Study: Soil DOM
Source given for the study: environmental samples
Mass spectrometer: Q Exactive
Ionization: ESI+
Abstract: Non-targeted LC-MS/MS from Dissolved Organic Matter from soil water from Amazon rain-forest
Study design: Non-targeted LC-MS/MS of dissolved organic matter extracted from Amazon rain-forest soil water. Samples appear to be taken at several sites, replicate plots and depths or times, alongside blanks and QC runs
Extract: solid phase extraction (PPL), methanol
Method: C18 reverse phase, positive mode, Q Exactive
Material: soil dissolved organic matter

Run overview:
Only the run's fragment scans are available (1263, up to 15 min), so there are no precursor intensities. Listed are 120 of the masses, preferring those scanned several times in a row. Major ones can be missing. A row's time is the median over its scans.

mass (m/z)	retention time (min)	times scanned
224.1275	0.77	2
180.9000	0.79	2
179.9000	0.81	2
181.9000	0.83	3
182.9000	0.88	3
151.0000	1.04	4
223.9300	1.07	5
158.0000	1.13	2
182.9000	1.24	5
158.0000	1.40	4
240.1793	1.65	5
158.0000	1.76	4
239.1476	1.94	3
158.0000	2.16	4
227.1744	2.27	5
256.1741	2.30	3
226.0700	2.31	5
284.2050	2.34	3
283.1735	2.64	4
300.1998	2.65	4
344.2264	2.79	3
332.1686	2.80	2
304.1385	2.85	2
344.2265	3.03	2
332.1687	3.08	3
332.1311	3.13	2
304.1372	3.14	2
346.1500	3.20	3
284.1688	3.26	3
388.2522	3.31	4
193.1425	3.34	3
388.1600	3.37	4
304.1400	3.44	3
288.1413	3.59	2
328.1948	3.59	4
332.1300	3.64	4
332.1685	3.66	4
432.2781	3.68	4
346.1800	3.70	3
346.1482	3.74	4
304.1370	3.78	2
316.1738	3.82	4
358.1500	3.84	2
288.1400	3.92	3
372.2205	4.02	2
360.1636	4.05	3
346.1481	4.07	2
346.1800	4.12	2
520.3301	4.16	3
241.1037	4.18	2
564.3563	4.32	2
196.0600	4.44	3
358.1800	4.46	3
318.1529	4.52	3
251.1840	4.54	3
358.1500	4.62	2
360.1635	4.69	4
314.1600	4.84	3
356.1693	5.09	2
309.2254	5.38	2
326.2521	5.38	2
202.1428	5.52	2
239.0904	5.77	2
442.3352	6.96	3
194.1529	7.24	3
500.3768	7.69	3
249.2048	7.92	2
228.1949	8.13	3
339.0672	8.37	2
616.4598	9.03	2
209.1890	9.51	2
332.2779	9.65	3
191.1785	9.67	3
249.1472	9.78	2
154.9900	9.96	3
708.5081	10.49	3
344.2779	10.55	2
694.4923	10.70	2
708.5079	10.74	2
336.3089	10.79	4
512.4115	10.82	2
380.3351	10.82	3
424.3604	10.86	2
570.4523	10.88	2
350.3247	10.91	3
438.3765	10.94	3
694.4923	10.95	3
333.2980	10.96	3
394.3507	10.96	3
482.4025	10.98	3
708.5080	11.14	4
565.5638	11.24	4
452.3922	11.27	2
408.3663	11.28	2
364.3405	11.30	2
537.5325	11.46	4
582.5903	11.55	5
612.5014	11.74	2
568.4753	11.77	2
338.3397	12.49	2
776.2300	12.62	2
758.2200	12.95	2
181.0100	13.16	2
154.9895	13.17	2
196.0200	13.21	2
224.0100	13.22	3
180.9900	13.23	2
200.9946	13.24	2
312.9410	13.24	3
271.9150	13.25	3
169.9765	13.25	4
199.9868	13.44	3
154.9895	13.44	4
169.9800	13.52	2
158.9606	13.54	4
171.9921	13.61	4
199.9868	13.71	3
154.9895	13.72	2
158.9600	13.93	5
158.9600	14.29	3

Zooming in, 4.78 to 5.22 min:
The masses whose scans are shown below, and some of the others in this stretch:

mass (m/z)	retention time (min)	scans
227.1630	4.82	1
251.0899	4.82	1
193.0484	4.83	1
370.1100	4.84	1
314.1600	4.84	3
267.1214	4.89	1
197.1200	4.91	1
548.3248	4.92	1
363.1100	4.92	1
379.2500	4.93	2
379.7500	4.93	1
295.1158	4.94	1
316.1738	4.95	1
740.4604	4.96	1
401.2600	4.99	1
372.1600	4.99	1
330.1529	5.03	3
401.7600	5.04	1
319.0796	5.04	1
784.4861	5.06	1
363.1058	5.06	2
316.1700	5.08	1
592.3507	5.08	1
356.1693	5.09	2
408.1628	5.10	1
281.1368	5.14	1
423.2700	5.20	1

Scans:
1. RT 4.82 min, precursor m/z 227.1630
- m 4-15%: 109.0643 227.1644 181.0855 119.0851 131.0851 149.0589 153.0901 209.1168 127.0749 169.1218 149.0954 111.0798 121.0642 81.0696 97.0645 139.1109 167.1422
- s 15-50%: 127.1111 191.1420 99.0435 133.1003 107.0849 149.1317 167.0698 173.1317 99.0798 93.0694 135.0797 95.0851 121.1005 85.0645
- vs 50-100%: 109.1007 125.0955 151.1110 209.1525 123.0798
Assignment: Ion C13H23O3+, likely [M+H]+ of C13H22O3; structure open. Confidence 0.88.
Structure candidates for C13H22O3 [M+H]+, most likely first:
  6,6-dimethyl-2,5,10-undecanetrione, CC(=O)CCCC(C)(C)C(=O)CCC(C)=O 19%
  something else 81%
Assigned peaks:
  81.0696 = C6H9+
  85.0645 = C5H9O+
  93.0694 = C7H9+
  95.0851 = C7H11+
  97.0645 = C6H9O+
  99.0435 = C5H7O2+
  99.0798 = C6H11O+
  107.0849 = C8H11+
  109.0643 = C7H9O+
  109.1007 = C8H13+
  111.0798 = C7H11O+
  119.0851 = C9H11+
  121.0642 = C8H9O+
  121.1005 = C9H13+
  123.0798 = C8H11O+
  125.0955 = C8H13O+
  127.0749 = C7H11O2+
  127.1111 = C8H15O+
  131.0851 = C10H11+
  133.1003 = C10H13+
  139.1109 = C9H15O+
  149.0954 = C10H13O+
  149.1317 = C11H17+
  151.1110 = C10H15O+
  153.0901 = C9H13O2+
  167.1422 = C11H19O+
  169.1218 = C10H17O2+
  173.1317 = C13H17+
  191.1420 = C13H19O+
  209.1525 = C13H21O2+
  227.1644 = precursor

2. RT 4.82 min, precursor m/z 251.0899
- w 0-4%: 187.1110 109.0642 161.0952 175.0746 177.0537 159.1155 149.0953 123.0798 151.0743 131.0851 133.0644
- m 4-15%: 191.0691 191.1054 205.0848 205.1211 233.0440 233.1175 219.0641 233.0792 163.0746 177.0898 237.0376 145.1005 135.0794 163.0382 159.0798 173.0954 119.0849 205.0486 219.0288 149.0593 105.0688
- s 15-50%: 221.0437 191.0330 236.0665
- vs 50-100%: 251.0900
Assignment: Composition C13H15O5+; not identified further. Confidence 1.00.
Assigned peaks:
  105.0688 = C8H9+
  109.0642 = C7H9O+
  119.0849 = C9H11+
  123.0798 = C8H11O+
  131.0851 = C10H11+
  133.0644 = C9H9O+
  135.0794 = C9H11O+
  145.1005 = C11H13+
  149.0593 = C9H9O2+
  149.0953 = C10H13O+
  151.0743 = C9H11O2+
  159.0798 = C11H11O+
  161.0952 = C11H13O+
  163.0382 = C9H7O3+
  163.0746 = C10H11O2+
  173.0954 = C12H13O+
  175.0746 = C11H11O2+
  177.0537 = C10H9O3+
  177.0898 = C11H13O2+
  191.0330 = C10H7O4+
  191.0691 = C11H11O3+
  205.0486 = C11H9O4+
  205.0848 = C12H13O3+
  219.0641 = C12H11O4+
  221.0437 = C11H9O5+
  233.0792 = C13H13O4+
  236.0665 = C12H12O5+•
  251.0900 = precursor

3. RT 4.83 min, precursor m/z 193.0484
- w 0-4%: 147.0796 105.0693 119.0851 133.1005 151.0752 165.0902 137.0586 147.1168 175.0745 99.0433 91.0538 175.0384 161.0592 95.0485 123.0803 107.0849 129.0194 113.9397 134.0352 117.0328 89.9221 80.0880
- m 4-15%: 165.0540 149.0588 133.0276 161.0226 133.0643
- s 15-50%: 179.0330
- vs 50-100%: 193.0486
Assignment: Composition C10H9O4+; not identified further. Confidence 1.00.
Assigned peaks:
  91.0538 = C7H7+
  95.0485 = C6H7O+
  105.0693 = C8H9+
  117.0328 = C8H5O+
  133.0276 = C8H5O2+
  137.0586 = C8H9O2+
  149.0588 = C9H9O2+
  161.0226 = C9H5O3+
  165.0540 = C9H9O3+
  175.0384 = C10H7O3+
  179.0330 = C9H7O4+
  193.0486 = precursor

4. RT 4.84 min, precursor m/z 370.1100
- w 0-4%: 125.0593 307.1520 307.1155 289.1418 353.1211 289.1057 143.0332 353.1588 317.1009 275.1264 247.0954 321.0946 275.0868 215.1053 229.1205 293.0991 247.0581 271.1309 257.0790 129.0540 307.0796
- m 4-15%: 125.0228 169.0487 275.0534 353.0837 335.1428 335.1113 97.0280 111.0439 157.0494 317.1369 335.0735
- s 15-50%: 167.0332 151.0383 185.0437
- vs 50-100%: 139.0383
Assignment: By mass alone: 169.0487 C8H9O4+, 139.0383 C7H7O3+, 125.0228 C6H5O3+, 111.0439 C6H7O2+, 97.0280 C5H5O2+. Candidate ion formulas, none certain: C14H21NNaO9+, score 0.08. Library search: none.

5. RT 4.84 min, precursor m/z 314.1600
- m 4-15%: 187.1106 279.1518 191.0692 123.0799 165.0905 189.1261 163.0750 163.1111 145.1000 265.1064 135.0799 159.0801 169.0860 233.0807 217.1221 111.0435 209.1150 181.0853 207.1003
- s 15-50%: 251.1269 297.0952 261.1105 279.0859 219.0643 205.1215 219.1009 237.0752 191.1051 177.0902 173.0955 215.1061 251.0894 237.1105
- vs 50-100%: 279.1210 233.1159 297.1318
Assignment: By mass alone: 165.0905 C10H13O2+, 163.1111 C11H15O+, 145.1000 C11H13+, 135.0799 C9H11O+, 123.0799 C8H11O+, 111.0435 C6H7O2+. Formula: undetermined. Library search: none.

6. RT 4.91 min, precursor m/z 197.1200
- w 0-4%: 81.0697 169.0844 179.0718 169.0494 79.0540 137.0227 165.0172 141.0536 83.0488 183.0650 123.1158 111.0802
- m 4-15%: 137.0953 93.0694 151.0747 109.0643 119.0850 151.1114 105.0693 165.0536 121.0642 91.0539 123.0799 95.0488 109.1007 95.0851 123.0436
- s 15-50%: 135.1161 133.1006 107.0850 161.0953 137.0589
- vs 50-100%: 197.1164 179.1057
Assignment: Formula: undetermined. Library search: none.

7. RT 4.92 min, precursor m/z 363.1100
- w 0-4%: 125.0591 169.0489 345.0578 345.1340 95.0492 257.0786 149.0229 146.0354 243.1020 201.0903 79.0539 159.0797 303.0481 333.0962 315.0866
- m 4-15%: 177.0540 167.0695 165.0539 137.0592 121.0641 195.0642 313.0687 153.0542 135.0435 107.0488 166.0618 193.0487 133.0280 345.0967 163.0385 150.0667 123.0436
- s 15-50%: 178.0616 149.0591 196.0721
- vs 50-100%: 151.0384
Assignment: By mass alone: 153.0542 C8H9O3+, 137.0592 C8H9O2+, 121.0641 C8H9O+, 107.0488 C7H7O+. Formula: undetermined. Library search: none.

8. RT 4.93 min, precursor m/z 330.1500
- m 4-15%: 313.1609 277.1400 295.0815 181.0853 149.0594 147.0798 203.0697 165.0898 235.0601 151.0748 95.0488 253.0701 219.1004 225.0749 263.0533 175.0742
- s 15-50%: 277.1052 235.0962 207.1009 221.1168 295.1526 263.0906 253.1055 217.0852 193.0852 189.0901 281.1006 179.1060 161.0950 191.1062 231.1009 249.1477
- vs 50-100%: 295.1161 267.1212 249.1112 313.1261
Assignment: By mass alone: 151.0748 C9H11O2+, 95.0488 C6H7O+. Formula: undetermined. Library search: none.

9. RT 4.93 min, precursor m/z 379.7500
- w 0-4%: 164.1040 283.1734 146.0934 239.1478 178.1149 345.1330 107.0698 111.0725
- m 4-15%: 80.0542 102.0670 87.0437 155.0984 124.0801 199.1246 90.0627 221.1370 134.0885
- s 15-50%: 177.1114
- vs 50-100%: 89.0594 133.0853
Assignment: By mass alone: 133.0853 C6H13O3+, 89.0594 C4H9O2+, 87.0437 C4H7O2+. Formula: undetermined. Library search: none.

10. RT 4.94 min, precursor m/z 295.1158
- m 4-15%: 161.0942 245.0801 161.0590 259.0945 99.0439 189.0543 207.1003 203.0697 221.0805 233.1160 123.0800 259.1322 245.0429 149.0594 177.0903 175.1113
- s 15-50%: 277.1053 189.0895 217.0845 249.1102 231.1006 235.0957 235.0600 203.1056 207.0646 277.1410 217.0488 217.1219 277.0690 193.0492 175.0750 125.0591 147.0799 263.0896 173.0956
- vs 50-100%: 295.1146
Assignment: Composition C15H19O6+; not identified further. Confidence 0.99.
Assigned peaks:
  99.0439 = C5H7O2+
  123.0800 = C8H11O+
  125.0591 = C7H9O2+
  147.0799 = C10H11O+
  149.0594 = C9H9O2+
  161.0590 = C10H9O2+
  173.0956 = C12H13O+
  175.0750 = C11H11O2+
  175.1113 = C12H15O+
  177.0903 = C11H13O2+
  189.0543 = C11H9O3+
  189.0895 = C12H13O2+
  193.0492 = C10H9O4+
  203.0697 = C12H11O3+
  203.1056 = C13H15O2+
  207.0646 = C11H11O4+
  207.1003 = C12H15O3+
  217.0488 = C12H9O4+
  217.0845 = C13H13O3+
  217.1219 = C14H17O2+
  221.0805 = C12H13O4+
  231.1006 = C14H15O3+
  233.1160 = C14H17O3+
  235.0600 = C12H11O5+
  235.0957 = C13H15O4+
  245.0801 = C14H13O4+
  249.1102 = C14H17O4+
  259.0945 = C15H15O4+
  263.0896 = C14H15O5+
  277.1053 = C15H17O5+
  295.1146 = precursor

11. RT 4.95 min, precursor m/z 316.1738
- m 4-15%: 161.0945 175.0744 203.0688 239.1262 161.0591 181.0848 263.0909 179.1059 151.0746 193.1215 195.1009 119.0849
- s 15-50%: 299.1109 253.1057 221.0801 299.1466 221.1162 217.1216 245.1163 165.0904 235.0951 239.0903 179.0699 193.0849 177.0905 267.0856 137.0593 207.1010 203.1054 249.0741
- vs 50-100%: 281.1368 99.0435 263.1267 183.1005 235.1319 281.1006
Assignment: Ion C15H26NO6+, likely [M+NH4]+ of C15H22O6; structure open. Confidence 0.90.
Assigned peaks:
  99.0435 = C5H7O2+
  119.0849 = C9H11+
  137.0593 = C8H9O2+
  151.0746 = C9H11O2+
  161.0591 = C10H9O2+
  161.0945 = C11H13O+
  165.0904 = C10H13O2+
  179.1059 = C11H15O2+
  181.0848 = C10H13O3+
  183.1005 = C10H15O3+
  193.1215 = C12H17O2+
  195.1009 = C11H15O3+
  203.0688 = C12H11O3+
  203.1054 = C13H15O2+
  207.1010 = C12H15O3+
  217.1216 = C14H17O2+
  221.0801 = C12H13O4+
  221.1162 = C13H17O3+
  235.0951 = C13H15O4+
  235.1319 = C14H19O3+
  239.0903 = C12H15O5+
  239.1262 = C13H19O4+
  245.1163 = C15H17O3+
  253.1057 = C13H17O5+
  263.1267 = C15H19O4+
  281.1368 = C15H21O5+
  299.1466 = C15H23O6+

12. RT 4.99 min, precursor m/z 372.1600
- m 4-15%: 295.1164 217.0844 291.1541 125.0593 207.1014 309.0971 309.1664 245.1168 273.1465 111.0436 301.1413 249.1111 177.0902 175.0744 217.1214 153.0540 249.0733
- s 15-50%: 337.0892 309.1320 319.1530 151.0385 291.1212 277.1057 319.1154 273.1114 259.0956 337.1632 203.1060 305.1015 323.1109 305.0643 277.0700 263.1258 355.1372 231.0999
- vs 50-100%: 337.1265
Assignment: Reads as calcium adduct ion (CaC17H31NO3Cl+). Confidence 0.57.

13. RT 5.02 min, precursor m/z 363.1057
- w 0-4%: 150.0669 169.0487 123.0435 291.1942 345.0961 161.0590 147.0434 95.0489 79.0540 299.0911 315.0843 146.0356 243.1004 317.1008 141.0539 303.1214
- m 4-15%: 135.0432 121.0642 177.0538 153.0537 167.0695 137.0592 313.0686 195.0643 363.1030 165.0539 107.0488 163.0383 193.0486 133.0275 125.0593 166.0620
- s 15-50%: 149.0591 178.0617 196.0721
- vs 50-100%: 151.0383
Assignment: Ion C18H19O8+, likely [M+H]+ of C18H18O8; structure open. Confidence 0.88.
Structure candidates for C18H18O8 [M+H]+, most likely first:
  COc1cc(C(=O)C(CO)Oc2ccc(C(=O)O)cc2OC)ccc1O (in silico) 18%
  something else 82%
Assigned peaks:
  107.0488 = C7H7O+
  121.0642 = C8H9O+
  125.0593 = C7H9O2+
  133.0275 = C8H5O2+
  135.0432 = C8H7O2+
  137.0592 = C8H9O2+
  149.0591 = C9H9O2+
  151.0383 = C8H7O3+
  153.0537 = C8H9O3+
  163.0383 = C9H7O3+
  165.0539 = C9H9O3+
  167.0695 = C9H11O3+
  177.0538 = C10H9O3+
  178.0617 = C10H10O3+•
  193.0486 = C10H9O4+
  195.0643 = C10H11O4+
  196.0721 = C10H12O4+•
  313.0686 = C17H13O6+
  363.1030 = precursor

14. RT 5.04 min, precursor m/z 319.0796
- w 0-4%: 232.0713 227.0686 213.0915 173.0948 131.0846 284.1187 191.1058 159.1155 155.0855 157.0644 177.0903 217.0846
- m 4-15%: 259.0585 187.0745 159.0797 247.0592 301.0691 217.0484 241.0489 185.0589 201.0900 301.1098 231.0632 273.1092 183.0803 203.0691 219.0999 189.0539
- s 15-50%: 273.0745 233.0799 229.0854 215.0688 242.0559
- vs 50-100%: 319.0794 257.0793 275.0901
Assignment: Ion C16H15O7+, likely [M+H]+ of C16H14O7; structure open. Confidence 0.84.
Structure candidates for C16H14O7 [M+H]+, most likely first:
  Isopyrenulin, COc1cc(O)c2c3c(c(C)cc(C(=O)O)c13)C(OC)OC2=O 15%
  something else 85%
Assigned peaks:
  131.0846 = C10H11+
  155.0855 = C12H11+
  157.0644 = C11H9O+
  159.0797 = C11H11O+
  173.0948 = C12H13O+
  183.0803 = C13H11O+
  185.0589 = C12H9O2+
  187.0745 = C12H11O2+
  189.0539 = C11H9O3+
  201.0900 = C13H13O2+
  203.0691 = C12H11O3+
  215.0688 = C13H11O3+
  217.0484 = C12H9O4+
  217.0846 = C13H13O3+
  219.0999 = C13H15O3+
  227.0686 = C14H11O3+
  229.0854 = C14H13O3+
  231.0632 = C13H11O4+
  233.0799 = C13H13O4+
  241.0489 = C14H9O4+
  242.0559 = C14H10O4+•
  247.0592 = C13H11O5+
  257.0793 = C15H13O4+
  259.0585 = C14H11O5+
  273.0745 = C15H13O5+
  275.0901 = C15H15O5+
  301.0691 = C16H13O6+
  319.0794 = precursor

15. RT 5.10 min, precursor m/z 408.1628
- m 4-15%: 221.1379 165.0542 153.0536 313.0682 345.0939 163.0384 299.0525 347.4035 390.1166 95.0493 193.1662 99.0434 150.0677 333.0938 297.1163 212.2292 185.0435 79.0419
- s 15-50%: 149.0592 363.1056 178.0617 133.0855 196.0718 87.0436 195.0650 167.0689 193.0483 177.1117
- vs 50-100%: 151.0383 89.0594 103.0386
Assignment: Ion C20H26NO8+, likely [M+NH4]+ of C20H22O8; structure open. Confidence 0.91.
Assigned peaks:
  87.0436 = C4H7O2+
  89.0594 = C4H9O2+
  95.0493 = C6H7O+
  99.0434 = C5H7O2+
  103.0386 = C4H7O3+
  133.0855 = C6H13O3+
  149.0592 = C9H9O2+
  151.0383 = C8H7O3+
  153.0536 = C8H9O3+
  163.0384 = C9H7O3+
  165.0542 = C9H9O3+
  167.0689 = C9H11O3+
  177.1117 = C8H17O4+
  178.0617 = C10H10O3+•
  185.0435 = C8H9O5+
  193.0483 = C10H9O4+
  195.0650 = C10H11O4+
  196.0718 = C10H12O4+•
  221.1379 = C10H21O5+
  313.0682 = C17H13O6+
  363.1056 = C18H19O8+

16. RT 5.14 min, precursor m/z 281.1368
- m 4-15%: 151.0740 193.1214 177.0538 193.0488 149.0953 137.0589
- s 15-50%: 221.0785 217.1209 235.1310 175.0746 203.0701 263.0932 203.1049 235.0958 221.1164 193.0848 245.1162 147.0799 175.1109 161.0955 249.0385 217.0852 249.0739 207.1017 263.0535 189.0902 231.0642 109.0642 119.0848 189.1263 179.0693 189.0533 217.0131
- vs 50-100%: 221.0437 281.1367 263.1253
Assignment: Ion C15H21O5+, likely [M+H]+ of C15H20O5; structure open. Confidence 0.84.
Assigned peaks:
  109.0642 = C7H9O+
  119.0848 = C9H11+
  137.0589 = C8H9O2+
  147.0799 = C10H11O+
  149.0953 = C10H13O+
  151.0740 = C9H11O2+
  161.0955 = C11H13O+
  175.0746 = C11H11O2+
  175.1109 = C12H15O+
  177.0538 = C10H9O3+
  179.0693 = C10H11O3+
  189.0902 = C12H13O2+
  189.1263 = C13H17O+
  193.0488 = C10H9O4+
  193.0848 = C11H13O3+
  193.1214 = C12H17O2+
  203.0701 = C12H11O3+
  203.1049 = C13H15O2+
  217.0852 = C13H13O3+
  217.1209 = C14H17O2+
  221.1164 = C13H17O3+
  235.0958 = C13H15O4+
  235.1310 = C14H19O3+
  245.1162 = C15H17O3+
  281.1367 = precursor

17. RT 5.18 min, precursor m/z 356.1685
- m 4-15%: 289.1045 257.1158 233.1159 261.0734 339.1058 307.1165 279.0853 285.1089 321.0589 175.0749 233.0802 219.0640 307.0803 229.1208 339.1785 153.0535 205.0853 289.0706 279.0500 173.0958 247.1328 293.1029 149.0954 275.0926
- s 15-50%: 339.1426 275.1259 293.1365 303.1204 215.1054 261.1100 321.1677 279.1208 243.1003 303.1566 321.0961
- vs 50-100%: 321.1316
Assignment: Reads as calcium adduct ion (CaC13H32O8+). Confidence 0.91.

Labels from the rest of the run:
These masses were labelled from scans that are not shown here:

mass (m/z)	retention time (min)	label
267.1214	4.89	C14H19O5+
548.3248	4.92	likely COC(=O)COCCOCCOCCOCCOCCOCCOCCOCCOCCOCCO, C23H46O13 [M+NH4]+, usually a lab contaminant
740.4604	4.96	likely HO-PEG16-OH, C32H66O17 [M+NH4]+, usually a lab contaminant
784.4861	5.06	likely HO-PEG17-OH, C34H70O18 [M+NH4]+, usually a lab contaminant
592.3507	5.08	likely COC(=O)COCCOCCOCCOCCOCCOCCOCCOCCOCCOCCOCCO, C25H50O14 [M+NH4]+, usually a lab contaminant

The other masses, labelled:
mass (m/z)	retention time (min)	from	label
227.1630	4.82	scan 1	probably C13H22O3 [M+H]+
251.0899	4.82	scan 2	C13H15O5+
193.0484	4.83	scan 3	C10H9O4+
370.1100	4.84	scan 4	no label
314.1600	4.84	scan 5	no label
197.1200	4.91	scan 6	no label
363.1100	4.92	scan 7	no label
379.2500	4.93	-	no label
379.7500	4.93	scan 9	no label
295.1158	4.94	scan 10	C15H19O6+
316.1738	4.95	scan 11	probably C15H22O6 [M+NH4]+
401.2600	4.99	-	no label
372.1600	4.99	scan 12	probably a calcium adduct ion
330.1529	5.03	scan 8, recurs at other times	no label (perhaps background, or a peak's tail)
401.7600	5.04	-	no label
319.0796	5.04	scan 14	probably C16H14O7 [M+H]+
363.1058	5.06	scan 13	probably C18H18O8 [M+H]+
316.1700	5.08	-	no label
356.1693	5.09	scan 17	probably a calcium adduct ion
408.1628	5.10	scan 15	probably C20H22O8 [M+NH4]+
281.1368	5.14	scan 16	probably C15H20O5 [M+H]+
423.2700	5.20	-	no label